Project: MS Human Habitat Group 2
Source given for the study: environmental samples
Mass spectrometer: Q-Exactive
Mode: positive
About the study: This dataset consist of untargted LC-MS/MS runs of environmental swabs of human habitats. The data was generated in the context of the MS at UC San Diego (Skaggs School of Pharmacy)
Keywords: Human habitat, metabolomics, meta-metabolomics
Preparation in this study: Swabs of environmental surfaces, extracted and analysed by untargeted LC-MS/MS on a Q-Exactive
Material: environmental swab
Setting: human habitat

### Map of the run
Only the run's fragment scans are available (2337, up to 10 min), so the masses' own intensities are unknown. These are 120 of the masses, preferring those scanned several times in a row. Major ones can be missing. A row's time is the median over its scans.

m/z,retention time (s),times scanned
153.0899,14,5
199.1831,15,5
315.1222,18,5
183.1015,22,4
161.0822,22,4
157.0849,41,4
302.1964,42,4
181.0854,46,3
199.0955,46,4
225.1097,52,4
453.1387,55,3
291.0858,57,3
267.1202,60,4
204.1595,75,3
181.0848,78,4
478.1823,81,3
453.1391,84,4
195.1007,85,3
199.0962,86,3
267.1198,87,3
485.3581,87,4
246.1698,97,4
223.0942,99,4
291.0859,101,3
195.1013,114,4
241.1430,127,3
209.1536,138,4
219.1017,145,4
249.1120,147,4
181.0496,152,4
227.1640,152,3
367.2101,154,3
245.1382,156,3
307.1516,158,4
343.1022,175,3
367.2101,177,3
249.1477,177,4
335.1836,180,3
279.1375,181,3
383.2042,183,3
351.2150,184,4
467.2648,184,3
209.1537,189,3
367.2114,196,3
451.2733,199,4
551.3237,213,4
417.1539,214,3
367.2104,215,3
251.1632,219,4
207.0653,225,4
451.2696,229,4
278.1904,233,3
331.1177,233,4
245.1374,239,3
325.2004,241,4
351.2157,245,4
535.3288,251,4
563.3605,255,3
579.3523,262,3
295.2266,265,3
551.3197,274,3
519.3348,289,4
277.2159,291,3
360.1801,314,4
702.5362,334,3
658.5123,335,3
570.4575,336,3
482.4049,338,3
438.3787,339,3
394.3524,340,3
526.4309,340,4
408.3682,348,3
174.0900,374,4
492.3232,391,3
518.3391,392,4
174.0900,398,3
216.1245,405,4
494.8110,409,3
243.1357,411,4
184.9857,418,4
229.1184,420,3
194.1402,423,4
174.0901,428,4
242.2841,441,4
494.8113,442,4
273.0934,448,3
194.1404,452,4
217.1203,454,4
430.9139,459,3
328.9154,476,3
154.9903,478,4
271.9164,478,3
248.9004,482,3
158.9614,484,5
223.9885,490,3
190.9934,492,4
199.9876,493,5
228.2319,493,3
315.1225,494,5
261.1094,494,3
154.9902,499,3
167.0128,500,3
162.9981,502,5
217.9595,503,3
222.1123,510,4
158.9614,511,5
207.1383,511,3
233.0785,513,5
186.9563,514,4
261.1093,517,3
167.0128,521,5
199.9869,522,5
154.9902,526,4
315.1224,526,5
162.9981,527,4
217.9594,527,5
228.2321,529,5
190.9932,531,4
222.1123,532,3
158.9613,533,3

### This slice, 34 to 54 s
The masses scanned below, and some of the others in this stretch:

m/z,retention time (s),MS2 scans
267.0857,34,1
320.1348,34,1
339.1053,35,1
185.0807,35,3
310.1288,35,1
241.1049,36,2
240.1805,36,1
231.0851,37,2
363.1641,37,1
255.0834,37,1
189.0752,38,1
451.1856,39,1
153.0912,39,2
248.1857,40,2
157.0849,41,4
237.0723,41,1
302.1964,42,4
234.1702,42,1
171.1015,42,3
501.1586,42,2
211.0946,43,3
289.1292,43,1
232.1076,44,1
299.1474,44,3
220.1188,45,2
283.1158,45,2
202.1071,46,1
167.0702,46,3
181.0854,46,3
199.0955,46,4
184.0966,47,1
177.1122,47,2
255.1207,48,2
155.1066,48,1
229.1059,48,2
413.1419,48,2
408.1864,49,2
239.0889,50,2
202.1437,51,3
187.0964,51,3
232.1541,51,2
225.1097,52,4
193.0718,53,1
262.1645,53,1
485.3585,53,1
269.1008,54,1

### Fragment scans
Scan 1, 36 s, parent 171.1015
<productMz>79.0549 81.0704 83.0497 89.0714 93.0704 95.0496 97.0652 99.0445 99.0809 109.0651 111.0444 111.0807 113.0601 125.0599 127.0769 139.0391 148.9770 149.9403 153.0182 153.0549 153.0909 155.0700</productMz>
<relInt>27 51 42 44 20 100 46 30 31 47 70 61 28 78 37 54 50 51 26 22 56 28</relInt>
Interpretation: Precursor ion composition C9H15O3+; no structure assigned.
Fragment ions: 79.0549 C6H7+ (C3H8O3 lost); 81.0704 C6H9+ (C3H6O3 lost); 83.0497 C5H7O+ (C4H8O2 lost); 93.0704 C7H9+ (C2H6O3 lost); 95.0496 C6H7O+ (C3H8O2 lost); 97.0652 C6H9O+ (C3H6O2 lost); 99.0445 C5H7O2+ (C4H8O lost); 99.0809 C6H11O+ (C3H4O2 lost); 109.0651 C7H9O+ (C2H6O2 lost); 111.0444 C6H7O2+ (C3H8O lost); 111.0807 C7H11O+ (C2H4O2 lost); 113.0601 C6H9O2+ (C3H6O lost); 125.0599 C7H9O2+ (C2H6O lost); 153.0909 C9H13O2+ (H2O lost); 155.0700 C8H11O3+ (CH4 lost)

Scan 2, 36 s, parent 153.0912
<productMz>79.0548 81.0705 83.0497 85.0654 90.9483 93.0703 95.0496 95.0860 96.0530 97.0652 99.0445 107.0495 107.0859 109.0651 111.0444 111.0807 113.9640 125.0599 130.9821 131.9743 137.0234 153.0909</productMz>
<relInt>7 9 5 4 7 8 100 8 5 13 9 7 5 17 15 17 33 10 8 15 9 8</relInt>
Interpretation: C9H13O2+; most likely C9H12O2 as [M+H]+. No structure assigned.
Fragment ions: 79.0548 C6H7+ (C3H6O2 lost); 81.0705 C6H9+ (C3H4O2 lost); 83.0497 C5H7O+ (C4H6O lost); 85.0654 C5H9O+ (C4H4O lost); 93.0703 C7H9+ (C2H4O2 lost); 95.0496 C6H7O+ (C3H6O lost); 95.0860 C7H11+ (C2H2O2 lost); 97.0652 C6H9O+ (C3H4O lost); 99.0445 C5H7O2+ (C4H6 lost); 107.0495 C7H7O+ (C2H6O lost); 107.0859 C8H11+ (CH2O2 lost); 109.0651 C7H9O+ (C2H4O lost); 111.0444 C6H7O2+ (C3H6 lost); 111.0807 C7H11O+ (C2H2O lost); 125.0599 C7H9O2+ (C2H4 lost); 153.0909 C9H13O2+ (precursor)

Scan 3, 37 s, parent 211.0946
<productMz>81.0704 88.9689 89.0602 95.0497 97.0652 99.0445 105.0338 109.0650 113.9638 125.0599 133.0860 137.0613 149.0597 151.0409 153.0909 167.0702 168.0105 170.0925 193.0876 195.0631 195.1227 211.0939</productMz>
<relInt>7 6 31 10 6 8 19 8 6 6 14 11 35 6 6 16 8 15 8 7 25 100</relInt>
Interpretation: Best ion formula, uncertain: C9H16NaO4+. Another ion of the same compound would help confirm this.

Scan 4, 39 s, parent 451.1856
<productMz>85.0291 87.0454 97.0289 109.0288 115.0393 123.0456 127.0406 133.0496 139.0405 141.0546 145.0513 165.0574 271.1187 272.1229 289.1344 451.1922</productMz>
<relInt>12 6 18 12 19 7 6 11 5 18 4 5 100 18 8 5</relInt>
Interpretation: Low-mass fragments fit 141.0546 C7H9O3+, 115.0393 C5H7O3+, 109.0288 C6H5O2+, 97.0289 C5H5O2+, 85.0291 C4H5O2+. Formula: undetermined. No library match.

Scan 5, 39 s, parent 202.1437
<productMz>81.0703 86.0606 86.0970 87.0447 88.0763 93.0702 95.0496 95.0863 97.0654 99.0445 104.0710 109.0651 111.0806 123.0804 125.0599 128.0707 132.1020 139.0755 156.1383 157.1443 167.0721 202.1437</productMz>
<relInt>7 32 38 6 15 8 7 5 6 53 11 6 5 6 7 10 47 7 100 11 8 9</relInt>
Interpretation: C10H20NO3+; most likely C10H19NO3 as [M+H]+. No structure assigned. Likely class: Carboxylic acids and derivatives.
Fragment ions: 81.0703 C6H9+; 86.0606 C4H8NO+; 86.0970 C5H12N+; 87.0447 C4H7O2+; 88.0763 C4H10NO+; 93.0702 C7H9+; 95.0496 C6H7O+; 95.0863 C7H11+; 97.0654 C6H9O+; 99.0445 C5H7O2+; 104.0710 C4H10NO2+ (C6H10O lost); 109.0651 C7H9O+; 111.0806 C7H11O+ (C3H9NO2 lost); 125.0599 C7H9O2+; 128.0707 C6H10NO2+ (C4H10O lost); 132.1020 C6H14NO2+ (C4H6O lost); 139.0755 C8H11O2+; 156.1383 C9H18NO+ (CH2O2 lost); 202.1437 C10H20NO3+ (precursor)

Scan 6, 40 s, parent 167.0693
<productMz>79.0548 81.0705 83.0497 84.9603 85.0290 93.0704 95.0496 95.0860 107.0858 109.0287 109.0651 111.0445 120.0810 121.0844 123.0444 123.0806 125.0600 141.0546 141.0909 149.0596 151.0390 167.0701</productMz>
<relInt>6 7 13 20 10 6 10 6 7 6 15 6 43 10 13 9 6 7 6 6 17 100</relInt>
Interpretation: Losses from the precursor: H2O to 149.0596, C2H2O to 125.0600. Low-mass fragments fit 125.0600 C7H9O2+, 123.0444 C7H7O2+, 111.0445 C6H7O2+, 109.0651 C7H9O+, 109.0287 C6H5O2+, 107.0858 C8H11+, 95.0860 C7H11+, 95.0496 C6H7O+, 93.0704 C7H9+, 85.0290 C4H5O2+, 83.0497 C5H7O+, 81.0705 C6H9+, 79.0548 C6H7+. Formula: undetermined. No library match.

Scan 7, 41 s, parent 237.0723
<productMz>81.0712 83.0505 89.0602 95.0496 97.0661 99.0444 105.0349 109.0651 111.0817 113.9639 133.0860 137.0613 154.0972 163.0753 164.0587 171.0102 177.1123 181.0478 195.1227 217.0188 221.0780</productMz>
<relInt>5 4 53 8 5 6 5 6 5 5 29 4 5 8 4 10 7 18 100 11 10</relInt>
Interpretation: Best ion formula, uncertain: C10H14NaO5+. Another ion of the same compound would help confirm this. Some main peaks are unassigned, so the spectrum may be mixed.

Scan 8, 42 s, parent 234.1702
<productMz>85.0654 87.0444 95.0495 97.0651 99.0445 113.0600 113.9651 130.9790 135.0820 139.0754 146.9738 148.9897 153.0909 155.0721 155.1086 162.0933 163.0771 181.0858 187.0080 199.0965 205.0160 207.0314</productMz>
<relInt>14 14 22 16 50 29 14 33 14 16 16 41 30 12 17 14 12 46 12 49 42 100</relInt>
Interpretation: C11H24NO4+; most likely C11H20O4 as [M+NH4]+. No structure assigned. Some main peaks are unassigned, so the spectrum may be mixed.

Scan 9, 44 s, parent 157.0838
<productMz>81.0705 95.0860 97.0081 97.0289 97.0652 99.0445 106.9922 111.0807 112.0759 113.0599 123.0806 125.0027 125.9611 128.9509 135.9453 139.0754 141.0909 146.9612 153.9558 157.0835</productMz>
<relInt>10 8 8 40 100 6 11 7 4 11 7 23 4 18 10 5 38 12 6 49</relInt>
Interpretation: Best ion formula, uncertain: C6H14NaO3+. This spectrum alone may not be enough to confirm it.

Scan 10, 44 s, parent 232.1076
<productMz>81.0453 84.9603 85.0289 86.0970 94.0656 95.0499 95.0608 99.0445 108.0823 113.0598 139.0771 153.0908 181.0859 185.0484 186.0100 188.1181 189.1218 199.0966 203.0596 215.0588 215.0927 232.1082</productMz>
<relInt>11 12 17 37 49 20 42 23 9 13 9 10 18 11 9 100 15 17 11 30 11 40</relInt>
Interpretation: Best ion formula, uncertain: C12H14N3O2+. This spectrum alone may not be enough to confirm it.
Fragment ions: 81.0453 C4H5N2+; 85.0289 C4H5O2+; 94.0656 C6H8N+; 95.0499 C6H7O+; 95.0608 C5H7N2+; 99.0445 C5H7O2+; 113.0598 C6H9O2+; 188.1181 C11H14N3+ (CO2 lost); 232.1082 C12H14N3O2+ (precursor)

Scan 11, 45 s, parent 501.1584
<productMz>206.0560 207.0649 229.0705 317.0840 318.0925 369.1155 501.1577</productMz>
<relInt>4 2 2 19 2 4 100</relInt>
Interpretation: Tentatively COc1cc(OC)c(OC2OC(COC3OCC(O)(CO)C3O)C(O)C(O)C2O)c(OC)c1 or a related isomer (C20H30O13, [M+Na]+). Likely class: Organooxygen compounds.
Fragment ions: 206.0560 C9H11NaO4+•; 207.0649 C11H11O4+; 229.0705 C10H13O6+; 317.0840 C11H18NaO9+; 369.1155 C15H22NaO9+; 501.1577 C20H30NaO13+ (precursor)

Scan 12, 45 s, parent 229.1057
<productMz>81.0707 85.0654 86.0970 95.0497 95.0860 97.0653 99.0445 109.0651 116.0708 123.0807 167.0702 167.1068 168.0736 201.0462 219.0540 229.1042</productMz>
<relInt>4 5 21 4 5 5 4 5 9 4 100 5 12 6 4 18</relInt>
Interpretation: Low-mass fragments fit 109.0651 C7H9O+, 97.0653 C6H9O+, 86.0970 C5H12N+. Possible markers: 86.0970 (leucine or isoleucine immonium). Formula: undetermined. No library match.

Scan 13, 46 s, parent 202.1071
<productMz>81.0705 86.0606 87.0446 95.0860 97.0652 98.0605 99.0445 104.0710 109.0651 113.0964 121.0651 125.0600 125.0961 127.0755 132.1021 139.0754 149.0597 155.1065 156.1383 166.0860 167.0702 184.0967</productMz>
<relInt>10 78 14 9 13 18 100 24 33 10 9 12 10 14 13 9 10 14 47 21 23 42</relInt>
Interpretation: Tentatively 4-(4-oxopentanoylamino)butanoic acid, CC(=O)CCC(=O)NCCCC(=O)O (C9H15NO4, [M+H]+).
Fragment ions: 81.0705 C6H9+; 86.0606 C4H8NO+; 87.0446 C4H7O2+; 95.0860 C7H11+; 97.0652 C6H9O+; 98.0605 C5H8NO+; 99.0445 C5H7O2+; 104.0710 C4H10NO2+ (C5H6O2 lost); 109.0651 C7H9O+ (C2H7NO3 lost); 113.0964 C7H13O+ (C2H3NO3 lost); 121.0651 C8H9O+; 125.0600 C7H9O2+ (C2H7NO2 lost); 127.0755 C7H11O2+ (C2H5NO2 lost); 132.1021 C6H14NO2+ (C3H2O2 lost); 139.0754 C8H11O2+ (CH5NO2 lost); 149.0597 C9H9O2+ (2 H2O + NH3 lost); 166.0860 C9H12NO2+ (2 H2O lost); 167.0702 C9H11O3+ (H2O + NH3 lost); 184.0967 C9H14NO3+ (H2O lost)
Structure candidates for C9H15NO4 [M+H]+, most likely first: 4-(4-oxopentanoylamino)butanoic acid, CC(=O)CCC(=O)NCCCC(=O)O: 0.62; something else: 0.38

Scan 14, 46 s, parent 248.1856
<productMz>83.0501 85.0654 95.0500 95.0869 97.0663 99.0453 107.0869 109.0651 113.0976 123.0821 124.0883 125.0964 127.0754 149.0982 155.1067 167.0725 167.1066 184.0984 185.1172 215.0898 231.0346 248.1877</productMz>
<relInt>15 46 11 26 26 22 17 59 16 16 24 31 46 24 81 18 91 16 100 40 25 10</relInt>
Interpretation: C12H26NO4+; most likely C12H22O4 as [M+NH4]+. No structure assigned.
Fragment ions: 83.0501 C5H7O+; 85.0654 C5H9O+; 95.0500 C6H7O+; 109.0651 C7H9O+; 127.0754 C7H11O2+; 155.1067 C9H15O2+; 167.1066 C10H15O2+; 185.1172 C10H17O3+; 248.1877 C12H26NO4+ (precursor)

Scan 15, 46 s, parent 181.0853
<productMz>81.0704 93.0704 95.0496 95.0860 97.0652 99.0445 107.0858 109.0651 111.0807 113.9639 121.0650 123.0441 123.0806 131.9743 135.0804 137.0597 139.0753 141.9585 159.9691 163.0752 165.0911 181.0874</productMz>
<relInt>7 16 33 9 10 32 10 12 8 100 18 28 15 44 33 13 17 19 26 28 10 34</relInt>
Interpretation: Best ion formula, uncertain: C10H13O3+.
Fragment ions: 81.0704 C6H9+; 93.0704 C7H9+ (C3H4O3 lost); 95.0496 C6H7O+ (C4H6O2 lost); 95.0860 C7H11+ (C3H2O3 lost); 97.0652 C6H9O+ (C4H4O2 lost); 99.0445 C5H7O2+ (C5H6O lost); 107.0858 C8H11+ (C2H2O3 lost); 109.0651 C7H9O+ (C3H4O2 lost); 111.0807 C7H11O+ (C3H2O2 lost); 121.0650 C8H9O+ (C2H4O2 lost); 123.0441 C7H7O2+ (C3H6O lost); 137.0597 C8H9O2+ (C2H4O lost); 139.0753 C8H11O2+ (C2H2O lost); 163.0752 C10H11O2+ (H2O lost); 181.0874 C10H13O3+ (precursor)

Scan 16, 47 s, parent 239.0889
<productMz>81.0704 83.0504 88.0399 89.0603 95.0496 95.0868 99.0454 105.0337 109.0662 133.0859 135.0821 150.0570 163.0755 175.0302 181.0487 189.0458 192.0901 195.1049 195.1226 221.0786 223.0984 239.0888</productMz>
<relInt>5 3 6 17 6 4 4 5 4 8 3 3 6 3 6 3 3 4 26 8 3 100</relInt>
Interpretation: Composition C10H16NaO5+; not identified further. Another ion of the same compound would help confirm this.

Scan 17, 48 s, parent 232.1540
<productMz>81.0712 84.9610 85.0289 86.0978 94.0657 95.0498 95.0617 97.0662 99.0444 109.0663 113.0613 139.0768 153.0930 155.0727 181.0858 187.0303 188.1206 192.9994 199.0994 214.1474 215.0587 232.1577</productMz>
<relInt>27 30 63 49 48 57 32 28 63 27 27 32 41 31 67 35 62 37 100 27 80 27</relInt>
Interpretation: Composition C11H22NO4+; not identified further. Some main peaks are unassigned, so the spectrum may be mixed.

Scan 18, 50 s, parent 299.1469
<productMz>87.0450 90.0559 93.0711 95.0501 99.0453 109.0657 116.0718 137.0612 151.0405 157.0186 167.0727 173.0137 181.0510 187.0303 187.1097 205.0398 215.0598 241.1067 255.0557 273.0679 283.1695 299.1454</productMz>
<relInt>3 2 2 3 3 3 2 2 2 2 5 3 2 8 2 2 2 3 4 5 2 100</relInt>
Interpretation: Low-mass fragments fit 109.0657 C7H9O+. Formula: undetermined. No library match.

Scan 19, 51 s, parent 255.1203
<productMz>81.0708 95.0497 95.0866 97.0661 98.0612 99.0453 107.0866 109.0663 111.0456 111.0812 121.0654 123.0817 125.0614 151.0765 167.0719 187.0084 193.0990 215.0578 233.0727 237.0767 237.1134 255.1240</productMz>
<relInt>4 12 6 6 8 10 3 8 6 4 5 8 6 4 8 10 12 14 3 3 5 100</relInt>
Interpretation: Low-mass fragments fit 111.0812 C7H11O+. Formula: undetermined. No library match.

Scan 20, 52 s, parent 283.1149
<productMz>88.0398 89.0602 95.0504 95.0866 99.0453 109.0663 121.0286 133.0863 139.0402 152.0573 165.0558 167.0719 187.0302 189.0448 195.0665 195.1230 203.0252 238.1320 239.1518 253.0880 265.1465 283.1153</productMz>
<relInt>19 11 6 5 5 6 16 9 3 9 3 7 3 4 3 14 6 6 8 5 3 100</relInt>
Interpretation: Low-mass fragments fit 133.0863 C6H13O3+, 89.0602 C4H9O2+, 88.0398 C3H6NO2+. Possible markers: 133.0863 (polyethylene glycol unit), 89.0602 (polyethylene glycol unit). Formula: undetermined. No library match.

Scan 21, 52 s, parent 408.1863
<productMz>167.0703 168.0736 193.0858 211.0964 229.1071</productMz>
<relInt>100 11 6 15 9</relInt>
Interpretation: Tentatively COc1cc(CC(O)CO)cc(OC)c1OC1OC(CO)C(O)C(O)C1O or a related isomer (C17H26O10, [M+NH4]+).
Fragment ions: 167.0703 C9H11O3+; 193.0858 C11H13O3+; 211.0964 C11H15O4+; 229.1071 C11H17O5+

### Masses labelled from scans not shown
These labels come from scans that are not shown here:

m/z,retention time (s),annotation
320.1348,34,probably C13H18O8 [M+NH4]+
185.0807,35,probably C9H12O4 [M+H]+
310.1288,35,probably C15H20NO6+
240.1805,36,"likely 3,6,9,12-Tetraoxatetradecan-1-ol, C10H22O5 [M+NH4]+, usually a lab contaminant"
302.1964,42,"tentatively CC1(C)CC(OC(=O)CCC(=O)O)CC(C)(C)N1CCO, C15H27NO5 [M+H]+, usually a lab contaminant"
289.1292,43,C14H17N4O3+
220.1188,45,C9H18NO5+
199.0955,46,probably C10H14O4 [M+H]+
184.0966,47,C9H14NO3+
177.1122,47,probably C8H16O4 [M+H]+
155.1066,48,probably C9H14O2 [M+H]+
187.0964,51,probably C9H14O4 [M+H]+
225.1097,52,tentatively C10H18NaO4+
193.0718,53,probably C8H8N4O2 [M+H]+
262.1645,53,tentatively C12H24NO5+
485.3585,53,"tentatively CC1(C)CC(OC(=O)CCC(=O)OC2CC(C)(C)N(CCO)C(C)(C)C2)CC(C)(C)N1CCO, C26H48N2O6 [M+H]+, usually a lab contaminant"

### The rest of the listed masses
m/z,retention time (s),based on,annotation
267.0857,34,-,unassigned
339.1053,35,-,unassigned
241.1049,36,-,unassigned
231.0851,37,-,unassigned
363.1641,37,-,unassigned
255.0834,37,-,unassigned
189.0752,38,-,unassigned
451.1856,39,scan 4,unassigned
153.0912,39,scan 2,probably C9H12O2 [M+H]+
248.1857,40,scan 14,probably C12H22O4 [M+NH4]+
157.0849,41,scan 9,tentatively C6H14NaO3+
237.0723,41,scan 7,tentatively C10H14NaO5+ (the spectrum may be mixed)
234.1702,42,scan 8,probably C11H20O4 [M+NH4]+ (the spectrum may be mixed)
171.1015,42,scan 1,C9H15O3+
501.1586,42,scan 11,"tentatively COc1cc(OC)c(OC2OC(COC3OCC(O)(CO)C3O)C(O)C(O)C2O)c(OC)c1 or an isomer, C20H30O13 [M+Na]+"
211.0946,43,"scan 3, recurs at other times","tentatively C9H16NaO4+ (perhaps background, or a peak's tail)"
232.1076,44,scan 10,tentatively C12H14N3O2+
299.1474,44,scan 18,unassigned
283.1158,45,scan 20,unassigned
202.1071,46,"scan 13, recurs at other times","tentatively 4-(4-oxopentanoylamino)butanoic acid, C9H15NO4 [M+H]+ (perhaps background, or a peak's tail)"
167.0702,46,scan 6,unassigned
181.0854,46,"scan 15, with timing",probably [M+H-H2O]+ of the molecule that gives 199.0955 (C10H14O4)
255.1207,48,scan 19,unassigned
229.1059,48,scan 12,unassigned
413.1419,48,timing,probably [M+Na]+ of the molecule that gives 408.1864 (tentatively COc1cc(CC(O)CO)cc(OC)c1OC1OC(CO)C(O)C(O)C1O or an isomer)
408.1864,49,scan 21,"tentatively COc1cc(CC(O)CO)cc(OC)c1OC1OC(CO)C(O)C(O)C1O or an isomer, C17H26O10 [M+NH4]+"
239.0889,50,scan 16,probably C10H16NaO5+
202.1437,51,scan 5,probably C10H19NO3 [M+H]+
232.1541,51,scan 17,probably C11H22NO4+ (the spectrum may be mixed)
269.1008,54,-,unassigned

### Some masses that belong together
- At 46 s, 2 masses probably come from one molecule, C10H14O4: 199.0955 [M+H]+ and 181.0854 [M+H-H2O]+.
- At 49 s, 2 masses probably come from one molecule, tentatively COc1cc(CC(O)CO)cc(OC)c1OC1OC(CO)C(O)C(O)C1O or an isomer (C17H26O10): 408.1864 [M+NH4]+ and 413.1419 [M+Na]+.